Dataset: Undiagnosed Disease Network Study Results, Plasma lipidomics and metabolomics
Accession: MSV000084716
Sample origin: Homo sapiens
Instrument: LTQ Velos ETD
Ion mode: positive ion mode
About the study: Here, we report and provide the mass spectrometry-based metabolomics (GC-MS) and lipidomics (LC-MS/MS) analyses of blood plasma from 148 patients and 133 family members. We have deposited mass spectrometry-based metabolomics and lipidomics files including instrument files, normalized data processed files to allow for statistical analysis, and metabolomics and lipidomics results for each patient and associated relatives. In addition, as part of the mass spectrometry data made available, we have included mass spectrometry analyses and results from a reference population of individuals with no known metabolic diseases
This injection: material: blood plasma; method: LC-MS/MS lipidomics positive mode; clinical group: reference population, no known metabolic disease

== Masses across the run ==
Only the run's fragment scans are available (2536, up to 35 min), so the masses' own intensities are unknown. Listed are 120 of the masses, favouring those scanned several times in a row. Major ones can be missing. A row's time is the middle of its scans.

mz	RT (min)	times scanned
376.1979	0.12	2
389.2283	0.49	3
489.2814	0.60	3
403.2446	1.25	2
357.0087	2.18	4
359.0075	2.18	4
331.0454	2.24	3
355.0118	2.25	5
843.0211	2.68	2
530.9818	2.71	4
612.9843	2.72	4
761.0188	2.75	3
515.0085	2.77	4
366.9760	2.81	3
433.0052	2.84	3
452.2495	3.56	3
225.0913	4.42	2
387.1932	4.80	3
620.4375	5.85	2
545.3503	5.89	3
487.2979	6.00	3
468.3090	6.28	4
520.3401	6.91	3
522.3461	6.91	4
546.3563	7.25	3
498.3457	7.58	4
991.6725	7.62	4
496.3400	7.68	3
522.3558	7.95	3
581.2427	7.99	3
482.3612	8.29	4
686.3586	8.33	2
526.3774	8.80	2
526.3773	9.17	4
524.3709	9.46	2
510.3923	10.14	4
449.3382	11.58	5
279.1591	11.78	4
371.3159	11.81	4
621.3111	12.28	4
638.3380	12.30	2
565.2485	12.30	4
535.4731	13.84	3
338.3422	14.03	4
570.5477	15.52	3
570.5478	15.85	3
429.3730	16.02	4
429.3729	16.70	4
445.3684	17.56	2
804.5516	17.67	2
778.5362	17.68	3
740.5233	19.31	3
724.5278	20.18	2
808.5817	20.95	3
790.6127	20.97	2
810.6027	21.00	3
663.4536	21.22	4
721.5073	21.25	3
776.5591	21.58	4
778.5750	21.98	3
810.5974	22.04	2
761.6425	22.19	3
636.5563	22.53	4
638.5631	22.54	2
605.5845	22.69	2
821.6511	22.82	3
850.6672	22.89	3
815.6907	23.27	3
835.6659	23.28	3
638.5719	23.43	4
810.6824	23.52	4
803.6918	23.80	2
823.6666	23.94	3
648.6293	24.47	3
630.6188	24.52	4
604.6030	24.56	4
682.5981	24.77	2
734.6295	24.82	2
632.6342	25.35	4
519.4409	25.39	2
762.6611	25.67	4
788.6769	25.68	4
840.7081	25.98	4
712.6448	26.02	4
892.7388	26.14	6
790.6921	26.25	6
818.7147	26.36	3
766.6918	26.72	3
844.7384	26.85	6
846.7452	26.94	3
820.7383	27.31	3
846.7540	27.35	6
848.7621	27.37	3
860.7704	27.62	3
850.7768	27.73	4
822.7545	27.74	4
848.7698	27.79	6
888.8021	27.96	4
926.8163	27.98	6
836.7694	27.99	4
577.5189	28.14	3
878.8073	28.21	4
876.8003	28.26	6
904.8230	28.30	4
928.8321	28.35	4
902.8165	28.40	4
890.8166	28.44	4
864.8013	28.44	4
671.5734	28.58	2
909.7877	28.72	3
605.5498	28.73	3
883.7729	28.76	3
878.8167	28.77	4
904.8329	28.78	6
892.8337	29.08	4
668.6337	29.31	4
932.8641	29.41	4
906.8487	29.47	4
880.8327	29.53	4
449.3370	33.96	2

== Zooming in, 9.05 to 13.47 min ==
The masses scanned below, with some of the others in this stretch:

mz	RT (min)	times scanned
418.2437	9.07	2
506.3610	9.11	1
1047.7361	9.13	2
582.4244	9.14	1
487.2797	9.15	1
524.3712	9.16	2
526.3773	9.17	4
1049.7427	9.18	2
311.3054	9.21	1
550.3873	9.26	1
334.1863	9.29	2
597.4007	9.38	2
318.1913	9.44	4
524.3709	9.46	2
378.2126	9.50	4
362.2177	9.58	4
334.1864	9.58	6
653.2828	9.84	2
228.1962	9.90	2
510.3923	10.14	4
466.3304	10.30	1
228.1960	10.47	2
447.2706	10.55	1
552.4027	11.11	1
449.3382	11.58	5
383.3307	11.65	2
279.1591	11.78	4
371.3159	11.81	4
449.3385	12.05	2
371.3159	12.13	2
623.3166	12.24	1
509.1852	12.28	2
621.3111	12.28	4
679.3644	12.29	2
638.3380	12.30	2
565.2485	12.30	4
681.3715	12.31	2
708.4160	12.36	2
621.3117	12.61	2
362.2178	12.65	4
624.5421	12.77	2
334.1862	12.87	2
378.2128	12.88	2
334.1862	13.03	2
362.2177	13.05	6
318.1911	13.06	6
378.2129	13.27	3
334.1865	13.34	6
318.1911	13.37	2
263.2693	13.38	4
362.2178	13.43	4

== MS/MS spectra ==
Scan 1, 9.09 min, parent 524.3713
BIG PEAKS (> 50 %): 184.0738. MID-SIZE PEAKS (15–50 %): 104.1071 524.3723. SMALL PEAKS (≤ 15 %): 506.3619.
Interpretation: lysophosphatidylcholine; LPC 18:0; C26H54NO7P; [M+H]+. The spectrum gives chain length, not branching or attachment site.
Fragment ions:
- 104.1071 C5H14NO+
- 184.0738 C5H15NO4P+
- 506.3619 C26H53NO6P+ (loss of H2O)
- 524.3723 C26H55NO7P+ precursor

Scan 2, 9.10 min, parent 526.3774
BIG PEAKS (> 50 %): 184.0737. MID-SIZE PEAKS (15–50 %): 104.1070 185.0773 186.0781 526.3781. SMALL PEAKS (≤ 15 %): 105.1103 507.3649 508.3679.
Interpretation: Ion formula C26H55NO7P+; adduct and structure open. Likely class: Glycerophospholipids. The selected precursor is its M+2 isotope peak.

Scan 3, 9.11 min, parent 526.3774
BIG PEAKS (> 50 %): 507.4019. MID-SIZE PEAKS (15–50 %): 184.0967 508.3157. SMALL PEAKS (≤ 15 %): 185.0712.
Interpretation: Ion formula C26H55NO7P+; adduct and structure open. The selected precursor is its M+2 isotope peak.

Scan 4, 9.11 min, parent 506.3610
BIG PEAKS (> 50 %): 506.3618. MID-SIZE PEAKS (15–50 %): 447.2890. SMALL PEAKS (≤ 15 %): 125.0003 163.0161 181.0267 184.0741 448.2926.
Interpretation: Lipid LPC O-18:2 (C26H52NO6P, [M+H]+), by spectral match. Double-bond position and branching are not determined.
Fragment ions:
- 125.0003 C2H6O4P+
- 163.0161 C5H8O4P+
- 181.0267 C5H10O5P+
- 184.0741 C5H15NO4P+
- 447.2890 C23H44O6P+ (loss of C3H9N)
- 506.3618 C26H53NO6P+ precursor

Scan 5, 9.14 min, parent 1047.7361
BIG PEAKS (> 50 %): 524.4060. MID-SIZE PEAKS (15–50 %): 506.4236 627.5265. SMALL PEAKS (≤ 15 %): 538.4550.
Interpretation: Appears at about the same time as scan 1, and the two masses fit one molecule, C26H54NO7P, as [M+H]+ there and [2M+H]+ here. So this ion is probably C52H109N2O14P2+.

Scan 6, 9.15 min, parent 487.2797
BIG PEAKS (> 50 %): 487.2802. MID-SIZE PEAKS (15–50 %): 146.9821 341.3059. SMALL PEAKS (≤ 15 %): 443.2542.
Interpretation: Likely formula C23H45O7P ([M+Na]+, ion C23H45NaO7P+). Likely class: Glycerophospholipids.
Fragment ions:
- 146.9821 C2H5NaO4P+
- 341.3059 C21H41O3+
- 443.2542 C21H41NaO6P+ (loss of C2H4O)
- 487.2802 C23H45NaO7P+ precursor
Possible structures for C23H45O7P [M+Na]+ (probability):
- 0.19 CCCCCCCCCCCCCCCCCC(=O)OCC(O)COP1(=O)OCCO1 (in silico)
- 0.81 other

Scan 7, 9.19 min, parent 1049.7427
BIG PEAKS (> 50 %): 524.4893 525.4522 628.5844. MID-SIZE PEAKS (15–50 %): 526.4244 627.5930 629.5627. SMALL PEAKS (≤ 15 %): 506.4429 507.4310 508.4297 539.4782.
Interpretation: Ion formula C52H109N2O14P2+; adduct and structure open. The selected precursor is its M+2 isotope peak.

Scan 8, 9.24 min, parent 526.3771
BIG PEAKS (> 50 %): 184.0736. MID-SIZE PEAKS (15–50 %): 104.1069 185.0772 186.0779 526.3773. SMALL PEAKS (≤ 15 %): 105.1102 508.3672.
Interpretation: Ion formula C26H55NO7P+; adduct and structure open. The selected precursor is its M+2 isotope peak.

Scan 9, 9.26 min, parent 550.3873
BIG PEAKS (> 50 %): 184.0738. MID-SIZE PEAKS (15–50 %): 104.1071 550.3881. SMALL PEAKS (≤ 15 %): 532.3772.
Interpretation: Lipid: LPC 20:1 (C28H56NO7P, [M+H]+). Double-bond position and branching are not determined.
Fragment ions:
- 104.1071 C5H14NO+
- 184.0738 C5H15NO4P+
- 532.3772 C28H55NO6P+ (loss of H2O)
- 550.3881 C28H57NO7P+ precursor

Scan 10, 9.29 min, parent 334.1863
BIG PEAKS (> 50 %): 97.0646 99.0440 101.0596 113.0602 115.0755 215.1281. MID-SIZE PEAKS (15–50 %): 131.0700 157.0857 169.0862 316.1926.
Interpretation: Ion formula probably C15H28NO7+. The call may need more than this one scan.
Fragment ions:
- 97.0646 C6H9O+
- 99.0440 C5H7O2+
- 101.0596 C5H9O2+
- 113.0602 C6H9O2+
- 115.0755 C6H11O2+
- 131.0700 C6H11O3+
- 157.0857 C8H13O3+
- 169.0862 C9H13O3+
- 215.1281 C11H19O4+

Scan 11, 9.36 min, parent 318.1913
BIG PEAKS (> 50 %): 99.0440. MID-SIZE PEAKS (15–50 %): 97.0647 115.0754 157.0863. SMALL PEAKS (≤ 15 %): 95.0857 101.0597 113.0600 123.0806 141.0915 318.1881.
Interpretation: Likely formula C15H24O6 ([M+NH4]+, ion C15H28NO6+).
Fragment ions:
- 95.0857 C7H11+
- 97.0647 C6H9O+
- 99.0440 C5H7O2+
- 101.0597 C5H9O2+
- 113.0600 C6H9O2+
- 115.0754 C6H11O2+
- 123.0806 C8H11O+
- 141.0915 C8H13O2+
- 157.0863 C8H13O3+
- 318.1881 C15H28NO6+ precursor
Possible structures for C15H24O6 [M+NH4]+ (probability):
- 0.11 CC=COC1C(C2COC(C)(C)O2)OC2OC(C)(C)OC21
- 0.89 other

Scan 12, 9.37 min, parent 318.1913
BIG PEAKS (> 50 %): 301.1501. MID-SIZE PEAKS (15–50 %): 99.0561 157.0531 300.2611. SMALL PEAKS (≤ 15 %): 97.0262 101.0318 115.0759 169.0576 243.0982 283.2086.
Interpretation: Ion formula probably C15H28NO6+. This scan alone may not settle the call.

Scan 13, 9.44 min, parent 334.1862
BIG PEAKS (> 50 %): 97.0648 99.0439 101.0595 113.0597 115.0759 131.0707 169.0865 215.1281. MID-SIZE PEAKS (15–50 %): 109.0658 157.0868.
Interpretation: Ion formula probably C15H28NO7+. The call may need more than this one scan.
Fragment ions:
- 97.0648 C6H9O+
- 99.0439 C5H7O2+
- 101.0595 C5H9O2+
- 109.0658 C7H9O+
- 113.0597 C6H9O2+
- 115.0759 C6H11O2+
- 131.0707 C6H11O3+
- 157.0868 C8H13O3+
- 169.0865 C9H13O3+
- 215.1281 C11H19O4+

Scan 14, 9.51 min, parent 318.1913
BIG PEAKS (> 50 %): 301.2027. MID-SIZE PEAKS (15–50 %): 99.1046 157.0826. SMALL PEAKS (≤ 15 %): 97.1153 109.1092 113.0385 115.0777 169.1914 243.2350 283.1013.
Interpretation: Ion formula C15H28NO6+; adduct and structure open. This scan alone may not settle the call. Some main peaks are unassigned, so the spectrum may be mixed.

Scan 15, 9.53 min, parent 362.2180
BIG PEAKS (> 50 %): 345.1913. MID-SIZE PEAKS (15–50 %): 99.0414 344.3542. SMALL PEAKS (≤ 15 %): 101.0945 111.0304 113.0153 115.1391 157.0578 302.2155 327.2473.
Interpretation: Likely formula C17H28O7 ([M+NH4]+, ion C17H32NO7+). This scan alone may not settle the call.
Fragment ions:
- 345.1913 C17H29O7+ (loss of NH3)

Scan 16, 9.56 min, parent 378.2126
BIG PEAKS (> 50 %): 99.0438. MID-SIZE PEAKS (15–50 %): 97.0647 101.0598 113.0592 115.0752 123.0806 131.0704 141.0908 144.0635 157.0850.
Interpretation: Ion formula probably C17H32NO8+. The call may need more than this one scan.
Fragment ions:
- 97.0647 C6H9O+
- 99.0438 C5H7O2+
- 101.0598 C5H9O2+
- 113.0592 C6H9O2+
- 115.0752 C6H11O2+
- 123.0806 C8H11O+
- 131.0704 C6H11O3+
- 141.0908 C8H13O2+

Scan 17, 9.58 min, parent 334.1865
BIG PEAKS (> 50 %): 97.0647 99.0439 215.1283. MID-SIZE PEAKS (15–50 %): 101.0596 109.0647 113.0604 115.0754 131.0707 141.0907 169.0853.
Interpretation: Likely formula C15H24O7 ([M+NH4]+, ion C15H28NO7+). This scan alone may not settle the call.
Fragment ions:
- 97.0647 C6H9O+
- 99.0439 C5H7O2+
- 101.0596 C5H9O2+
- 109.0647 C7H9O+
- 113.0604 C6H9O2+
- 115.0754 C6H11O2+
- 131.0707 C6H11O3+
- 141.0907 C8H13O2+
- 169.0853 C9H13O3+
- 215.1283 C11H19O4+

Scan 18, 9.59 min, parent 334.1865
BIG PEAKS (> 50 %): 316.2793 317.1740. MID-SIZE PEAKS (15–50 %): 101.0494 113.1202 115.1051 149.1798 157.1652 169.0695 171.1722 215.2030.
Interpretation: Ion formula probably C15H28NO7+. This scan alone may not settle the call.

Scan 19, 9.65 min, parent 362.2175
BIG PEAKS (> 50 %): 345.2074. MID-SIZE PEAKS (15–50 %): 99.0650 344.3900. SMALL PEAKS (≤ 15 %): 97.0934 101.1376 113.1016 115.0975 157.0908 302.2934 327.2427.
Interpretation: Ion formula C17H32NO7+; adduct and structure open. This scan alone may not settle the call.

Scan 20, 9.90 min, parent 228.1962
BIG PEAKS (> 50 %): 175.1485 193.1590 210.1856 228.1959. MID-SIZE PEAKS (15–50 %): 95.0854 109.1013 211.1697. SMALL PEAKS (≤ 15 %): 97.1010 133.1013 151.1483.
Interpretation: Ion formula C13H26NO2+; adduct and structure open.
Fragment ions:
- 95.0854 C7H11+
- 97.1010 C7H13+
- 109.1013 C8H13+
- 133.1013 C10H13+
- 151.1483 C11H19+ (loss of C2H7NO2)
- 175.1485 C13H19+ (loss of 2 H2O + NH3)
- 193.1590 C13H21O+ (loss of H2O + NH3)
- 210.1856 C13H24NO+ (loss of H2O)
- 211.1697 C13H23O2+ (loss of NH3)
- 228.1959 C13H26NO2+ precursor

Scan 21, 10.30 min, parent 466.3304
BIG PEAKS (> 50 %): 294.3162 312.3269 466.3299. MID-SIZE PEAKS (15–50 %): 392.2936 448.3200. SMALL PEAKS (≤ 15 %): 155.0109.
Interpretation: Likely formula C23H48NO6P ([M+H]+, ion C23H49NO6P+). Likely class: Glycerophospholipids.
Fragment ions:
- 155.0109 C3H8O5P+
- 294.3162 C20H40N+
- 312.3269 C20H42NO+
- 392.2936 C20H43NO4P+ (loss of C3H6O2)
- 448.3200 C23H47NO5P+ (loss of H2O)
- 466.3299 C23H49NO6P+ precursor

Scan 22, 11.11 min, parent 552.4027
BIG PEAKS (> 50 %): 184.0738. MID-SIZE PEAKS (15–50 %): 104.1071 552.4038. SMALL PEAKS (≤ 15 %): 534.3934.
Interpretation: Lipid: LPC 20:0 (C28H58NO7P, [M+H]+).
Fragment ions:
- 104.1071 C5H14NO+
- 184.0738 C5H15NO4P+
- 534.3934 C28H57NO6P+ (loss of H2O)
- 552.4038 C28H59NO7P+ precursor

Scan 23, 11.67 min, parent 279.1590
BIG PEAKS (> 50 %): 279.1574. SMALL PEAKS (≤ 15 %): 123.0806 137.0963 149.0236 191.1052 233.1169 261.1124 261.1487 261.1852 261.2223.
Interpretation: Ion formula C16H23O4+; adduct and structure open.
Fragment ions:
- 123.0806 C8H11O+
- 137.0963 C9H13O+
- 149.0236 C8H5O3+
- 233.1169 C14H17O3+ (loss of C2H6O)
- 261.1487 C16H21O3+ (loss of H2O)
- 279.1574 C16H23O4+ precursor
Possible structures for C16H22O4 [M+H]+ (probability):
- 0.12 Dibutyl phthalate, CCCCOC(=O)c1ccccc1C(=O)OCCCC
- 0.88 other

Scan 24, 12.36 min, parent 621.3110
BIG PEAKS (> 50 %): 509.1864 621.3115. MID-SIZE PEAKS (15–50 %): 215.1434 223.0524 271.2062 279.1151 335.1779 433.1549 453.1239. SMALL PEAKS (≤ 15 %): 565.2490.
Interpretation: Likely formula C33H50O7P2 ([M+H]+, ion C33H51O7P2+). Likely class: Benzene and substituted derivatives.
Fragment ions:
- 215.1434 C15H19O+
- 223.0524 C11H12O3P+
- 271.2062 C19H27O+
- 279.1151 C15H20O3P+
- 335.1779 C19H28O3P+
- 433.1549 C19H31O7P2+
- 453.1239 C21H27O7P2+
- 509.1864 C25H35O7P2+
- 565.2490 C29H43O7P2+ (loss of C4H8)
- 621.3115 C33H51O7P2+ precursor

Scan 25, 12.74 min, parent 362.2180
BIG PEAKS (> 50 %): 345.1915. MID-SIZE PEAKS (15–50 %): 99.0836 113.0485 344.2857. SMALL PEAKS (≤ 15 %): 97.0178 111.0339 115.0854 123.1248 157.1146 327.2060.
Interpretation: Ion formula C17H32NO7+; adduct and structure open. This scan alone may not settle the call.

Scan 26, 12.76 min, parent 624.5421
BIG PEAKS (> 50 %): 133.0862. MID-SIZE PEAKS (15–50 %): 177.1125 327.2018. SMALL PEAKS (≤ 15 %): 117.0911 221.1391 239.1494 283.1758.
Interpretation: Ion formula probably C34H74NO8+.
Fragment ions:
- 117.0911 C6H13O2+
- 239.1494 C10H23O6+
- 283.1758 C12H27O7+
- 327.2018 C14H31O8+
Possible structures for C34H70O8 [M+NH4]+ (probability):
- 0.29 CCCCCCCCCCOCCOCCOCCOCCOCCOCCOCCOCCCCCCCCCC
- 0.71 other

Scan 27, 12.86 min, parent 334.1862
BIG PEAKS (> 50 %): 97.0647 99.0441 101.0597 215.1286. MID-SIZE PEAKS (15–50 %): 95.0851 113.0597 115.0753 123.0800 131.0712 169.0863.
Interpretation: Ion formula probably C15H28NO7+. The call may need more than this one scan.
Fragment ions:
- 95.0851 C7H11+
- 97.0647 C6H9O+
- 99.0441 C5H7O2+
- 101.0597 C5H9O2+
- 113.0597 C6H9O2+
- 115.0753 C6H11O2+
- 123.0800 C8H11O+
- 131.0712 C6H11O3+
- 169.0863 C9H13O3+
- 215.1286 C11H19O4+

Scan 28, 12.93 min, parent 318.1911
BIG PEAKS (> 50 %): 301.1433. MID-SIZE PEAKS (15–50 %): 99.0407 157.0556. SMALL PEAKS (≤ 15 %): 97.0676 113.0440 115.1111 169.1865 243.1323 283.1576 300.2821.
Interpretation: Ion formula C15H28NO6+; adduct and structure open. This scan alone may not settle the call. Some main peaks are unassigned, so the spectrum may be mixed.

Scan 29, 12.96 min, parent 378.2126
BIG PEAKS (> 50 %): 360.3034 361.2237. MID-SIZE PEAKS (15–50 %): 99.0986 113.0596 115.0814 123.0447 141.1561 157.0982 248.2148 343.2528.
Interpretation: Small ions: 123.0447 C7H7O2+, 113.0596 C6H9O2+. No formula scored well. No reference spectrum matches.

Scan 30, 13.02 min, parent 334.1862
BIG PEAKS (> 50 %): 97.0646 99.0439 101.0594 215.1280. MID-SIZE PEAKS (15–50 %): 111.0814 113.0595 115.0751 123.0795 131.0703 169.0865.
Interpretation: Ion formula probably C15H28NO7+. The call may need more than this one scan.
Fragment ions:
- 97.0646 C6H9O+
- 99.0439 C5H7O2+
- 101.0594 C5H9O2+
- 111.0814 C7H11O+
- 113.0595 C6H9O2+
- 115.0751 C6H11O2+
- 131.0703 C6H11O3+
- 169.0865 C9H13O3+
- 215.1280 C11H19O4+

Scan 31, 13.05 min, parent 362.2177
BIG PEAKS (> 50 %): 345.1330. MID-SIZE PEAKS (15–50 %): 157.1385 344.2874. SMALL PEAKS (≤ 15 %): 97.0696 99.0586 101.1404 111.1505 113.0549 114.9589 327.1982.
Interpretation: Ion formula C17H32NO7+; adduct and structure open. This scan alone may not settle the call.

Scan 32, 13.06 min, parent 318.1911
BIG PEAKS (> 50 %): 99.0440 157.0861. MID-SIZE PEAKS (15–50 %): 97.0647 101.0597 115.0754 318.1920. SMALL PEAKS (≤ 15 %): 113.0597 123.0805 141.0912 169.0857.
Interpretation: Likely formula C15H24O6 ([M+NH4]+, ion C15H28NO6+).
Fragment ions:
- 97.0647 C6H9O+
- 99.0440 C5H7O2+
- 101.0597 C5H9O2+
- 113.0597 C6H9O2+
- 115.0754 C6H11O2+
- 123.0805 C8H11O+
- 141.0912 C8H13O2+
- 157.0861 C8H13O3+
- 169.0857 C9H13O3+
- 318.1920 C15H28NO6+ precursor

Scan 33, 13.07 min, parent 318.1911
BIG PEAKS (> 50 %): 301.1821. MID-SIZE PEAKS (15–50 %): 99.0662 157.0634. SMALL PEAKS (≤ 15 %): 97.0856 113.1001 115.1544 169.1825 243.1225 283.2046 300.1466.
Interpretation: Ion formula C15H28NO6+; adduct and structure open. This scan alone may not settle the call.

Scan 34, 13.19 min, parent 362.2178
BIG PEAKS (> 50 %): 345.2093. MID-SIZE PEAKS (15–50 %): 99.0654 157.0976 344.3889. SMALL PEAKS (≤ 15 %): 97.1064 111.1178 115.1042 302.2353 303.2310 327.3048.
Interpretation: Ion formula C17H32NO7+; adduct and structure open. This scan alone may not settle the call.

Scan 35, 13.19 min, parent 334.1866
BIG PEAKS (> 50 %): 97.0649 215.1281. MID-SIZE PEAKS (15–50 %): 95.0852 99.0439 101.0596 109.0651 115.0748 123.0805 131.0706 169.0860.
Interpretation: Ion formula probably C15H28NO7+. The call may need more than this one scan.
Fragment ions:
- 95.0852 C7H11+
- 97.0649 C6H9O+
- 99.0439 C5H7O2+
- 101.0596 C5H9O2+
- 109.0651 C7H9O+
- 115.0748 C6H11O2+
- 123.0805 C8H11O+
- 131.0706 C6H11O3+
- 169.0860 C9H13O3+
- 215.1281 C11H19O4+

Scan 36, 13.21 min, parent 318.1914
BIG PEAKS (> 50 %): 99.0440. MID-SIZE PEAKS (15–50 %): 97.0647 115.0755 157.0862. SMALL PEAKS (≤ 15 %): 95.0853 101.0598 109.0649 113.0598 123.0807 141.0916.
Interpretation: Likely formula C15H24O6 ([M+NH4]+, ion C15H28NO6+).
Fragment ions:
- 95.0853 C7H11+
- 97.0647 C6H9O+
- 99.0440 C5H7O2+
- 101.0598 C5H9O2+
- 109.0649 C7H9O+
- 113.0598 C6H9O2+
- 115.0755 C6H11O2+
- 123.0807 C8H11O+
- 141.0916 C8H13O2+
- 157.0862 C8H13O3+
Possible structures for C15H24O6 [M+NH4]+ (probability):
- 0.11 CC=COC1C(C2COC(C)(C)O2)OC2OC(C)(C)OC21
- 0.89 other

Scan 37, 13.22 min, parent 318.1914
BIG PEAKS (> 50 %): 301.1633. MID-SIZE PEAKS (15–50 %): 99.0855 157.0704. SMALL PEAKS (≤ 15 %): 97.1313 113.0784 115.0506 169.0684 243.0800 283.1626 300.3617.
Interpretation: Ion formula probably C15H28NO6+. This scan alone may not settle the call.

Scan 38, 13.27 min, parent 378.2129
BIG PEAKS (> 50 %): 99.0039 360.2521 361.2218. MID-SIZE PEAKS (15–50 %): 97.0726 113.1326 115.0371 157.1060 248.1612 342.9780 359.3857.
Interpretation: Ion formula probably C17H32NO8+. This scan alone may not settle the call.

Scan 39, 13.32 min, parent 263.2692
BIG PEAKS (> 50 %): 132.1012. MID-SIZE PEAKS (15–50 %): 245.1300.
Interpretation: Ion formula probably C14H35N2O2+. This scan alone may not settle the call.
Fragment ions:
- 132.1012 C6H14NO2+

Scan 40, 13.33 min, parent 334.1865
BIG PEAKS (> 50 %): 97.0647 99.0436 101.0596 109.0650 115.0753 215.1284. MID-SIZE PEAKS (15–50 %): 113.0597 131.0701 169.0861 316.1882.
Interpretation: Ion formula probably C15H28NO7+. The call may need more than this one scan.
Fragment ions:
- 97.0647 C6H9O+
- 99.0436 C5H7O2+
- 101.0596 C5H9O2+
- 109.0650 C7H9O+
- 113.0597 C6H9O2+
- 115.0753 C6H11O2+
- 131.0701 C6H11O3+
- 169.0861 C9H13O3+
- 215.1284 C11H19O4+

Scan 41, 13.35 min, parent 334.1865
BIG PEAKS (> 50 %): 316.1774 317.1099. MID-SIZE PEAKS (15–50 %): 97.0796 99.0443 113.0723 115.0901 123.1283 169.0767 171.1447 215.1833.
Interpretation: Mass differences fit H2O to 316.1774. Small ions: 169.0767 C11H9N2+, 99.0443 C5H7O2+. No formula scored well. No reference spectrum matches.

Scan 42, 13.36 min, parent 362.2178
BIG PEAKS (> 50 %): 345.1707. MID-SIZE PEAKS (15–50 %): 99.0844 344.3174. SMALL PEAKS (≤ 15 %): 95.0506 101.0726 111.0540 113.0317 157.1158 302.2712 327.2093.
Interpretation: Ion formula C17H32NO7+; adduct and structure open. This scan alone may not settle the call.

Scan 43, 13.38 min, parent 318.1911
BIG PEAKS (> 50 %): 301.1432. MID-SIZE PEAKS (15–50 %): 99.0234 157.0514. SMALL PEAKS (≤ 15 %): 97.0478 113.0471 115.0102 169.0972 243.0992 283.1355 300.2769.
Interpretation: Ion formula C15H28NO6+; adduct and structure open. This scan alone may not settle the call. Some main peaks are unassigned, so the spectrum may be mixed.

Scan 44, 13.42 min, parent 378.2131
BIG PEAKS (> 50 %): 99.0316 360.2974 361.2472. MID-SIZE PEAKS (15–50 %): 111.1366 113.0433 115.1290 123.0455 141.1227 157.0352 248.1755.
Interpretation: Ion formula probably C17H32NO8+. This scan alone may not settle the call.

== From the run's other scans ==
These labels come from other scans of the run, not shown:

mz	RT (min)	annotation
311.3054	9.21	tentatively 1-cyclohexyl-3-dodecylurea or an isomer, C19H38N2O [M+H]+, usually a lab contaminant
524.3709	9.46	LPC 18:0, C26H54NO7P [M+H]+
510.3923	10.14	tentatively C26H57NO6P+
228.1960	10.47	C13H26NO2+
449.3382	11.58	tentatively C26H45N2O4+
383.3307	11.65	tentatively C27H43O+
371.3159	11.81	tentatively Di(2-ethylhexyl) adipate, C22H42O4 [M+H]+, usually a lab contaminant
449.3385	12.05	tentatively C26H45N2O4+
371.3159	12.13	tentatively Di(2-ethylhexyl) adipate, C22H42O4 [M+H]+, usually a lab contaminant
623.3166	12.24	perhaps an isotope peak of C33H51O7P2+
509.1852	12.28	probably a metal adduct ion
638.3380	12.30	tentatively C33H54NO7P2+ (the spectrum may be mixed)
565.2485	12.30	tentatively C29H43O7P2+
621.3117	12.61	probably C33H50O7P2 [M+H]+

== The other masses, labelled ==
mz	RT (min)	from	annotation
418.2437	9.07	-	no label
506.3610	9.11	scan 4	putatively LPC O-18:2, C26H52NO6P [M+H]+
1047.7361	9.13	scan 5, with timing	probably [2M+H]+ of the molecule that gives 524.3712 (LPC 18:0)
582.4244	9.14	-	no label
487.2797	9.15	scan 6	probably C23H45O7P [M+Na]+
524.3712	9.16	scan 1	LPC 18:0, C26H54NO7P [M+H]+
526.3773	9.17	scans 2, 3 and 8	perhaps an isotope peak of C26H55NO7P+
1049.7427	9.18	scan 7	perhaps an isotope peak of C52H109N2O14P2+
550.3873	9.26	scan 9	LPC 20:1, C28H56NO7P [M+H]+
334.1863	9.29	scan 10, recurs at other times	tentatively C15H28NO7+ (perhaps background, or a peak's tail)
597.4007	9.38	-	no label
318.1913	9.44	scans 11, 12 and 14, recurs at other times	probably C15H24O6 [M+NH4]+ (perhaps background, or a peak's tail)
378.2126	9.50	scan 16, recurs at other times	tentatively C17H32NO8+ (perhaps background, or a peak's tail)
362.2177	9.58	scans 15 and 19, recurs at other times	probably C17H28O7 [M+NH4]+ (perhaps background, or a peak's tail)
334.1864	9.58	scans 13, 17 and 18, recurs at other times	probably C15H24O7 [M+NH4]+ (perhaps background, or a peak's tail)
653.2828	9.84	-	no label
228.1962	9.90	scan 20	C13H26NO2+
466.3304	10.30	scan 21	probably C23H48NO6P [M+H]+
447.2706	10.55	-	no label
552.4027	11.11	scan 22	LPC 20:0, C28H58NO7P [M+H]+
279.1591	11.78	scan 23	C16H23O4+
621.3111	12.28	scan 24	probably C33H50O7P2 [M+H]+
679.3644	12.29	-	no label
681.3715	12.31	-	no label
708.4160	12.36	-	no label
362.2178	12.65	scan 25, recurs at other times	probably C17H32NO7+ (perhaps background, or a peak's tail)
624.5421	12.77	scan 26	tentatively C34H74NO8+
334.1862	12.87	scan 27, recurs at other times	tentatively C15H28NO7+ (perhaps background, or a peak's tail)
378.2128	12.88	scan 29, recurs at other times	no label (perhaps background, or a peak's tail)
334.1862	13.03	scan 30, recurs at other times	tentatively C15H28NO7+ (perhaps background, or a peak's tail)
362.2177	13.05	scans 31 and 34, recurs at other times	probably C17H32NO7+ (perhaps background, or a peak's tail)
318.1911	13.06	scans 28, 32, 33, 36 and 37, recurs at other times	probably C15H24O6 [M+NH4]+ (perhaps background, or a peak's tail)
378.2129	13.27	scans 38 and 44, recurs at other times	tentatively C17H32NO8+ (perhaps background, or a peak's tail)
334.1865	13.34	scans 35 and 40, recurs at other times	tentatively C15H28NO7+ (perhaps background, or a peak's tail)
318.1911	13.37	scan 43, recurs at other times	probably C15H28NO6+ (the spectrum may be mixed) (perhaps background, or a peak's tail)
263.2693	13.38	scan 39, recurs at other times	tentatively C14H35N2O2+ (perhaps background, or a peak's tail)
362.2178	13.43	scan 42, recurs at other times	probably C17H32NO7+ (perhaps background, or a peak's tail)

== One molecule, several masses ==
- At 9.16 min, 2 masses probably come from one molecule, LPC 18:0 (C26H54NO7P): 524.3712 [M+H]+ and 1047.7361 [2M+H]+.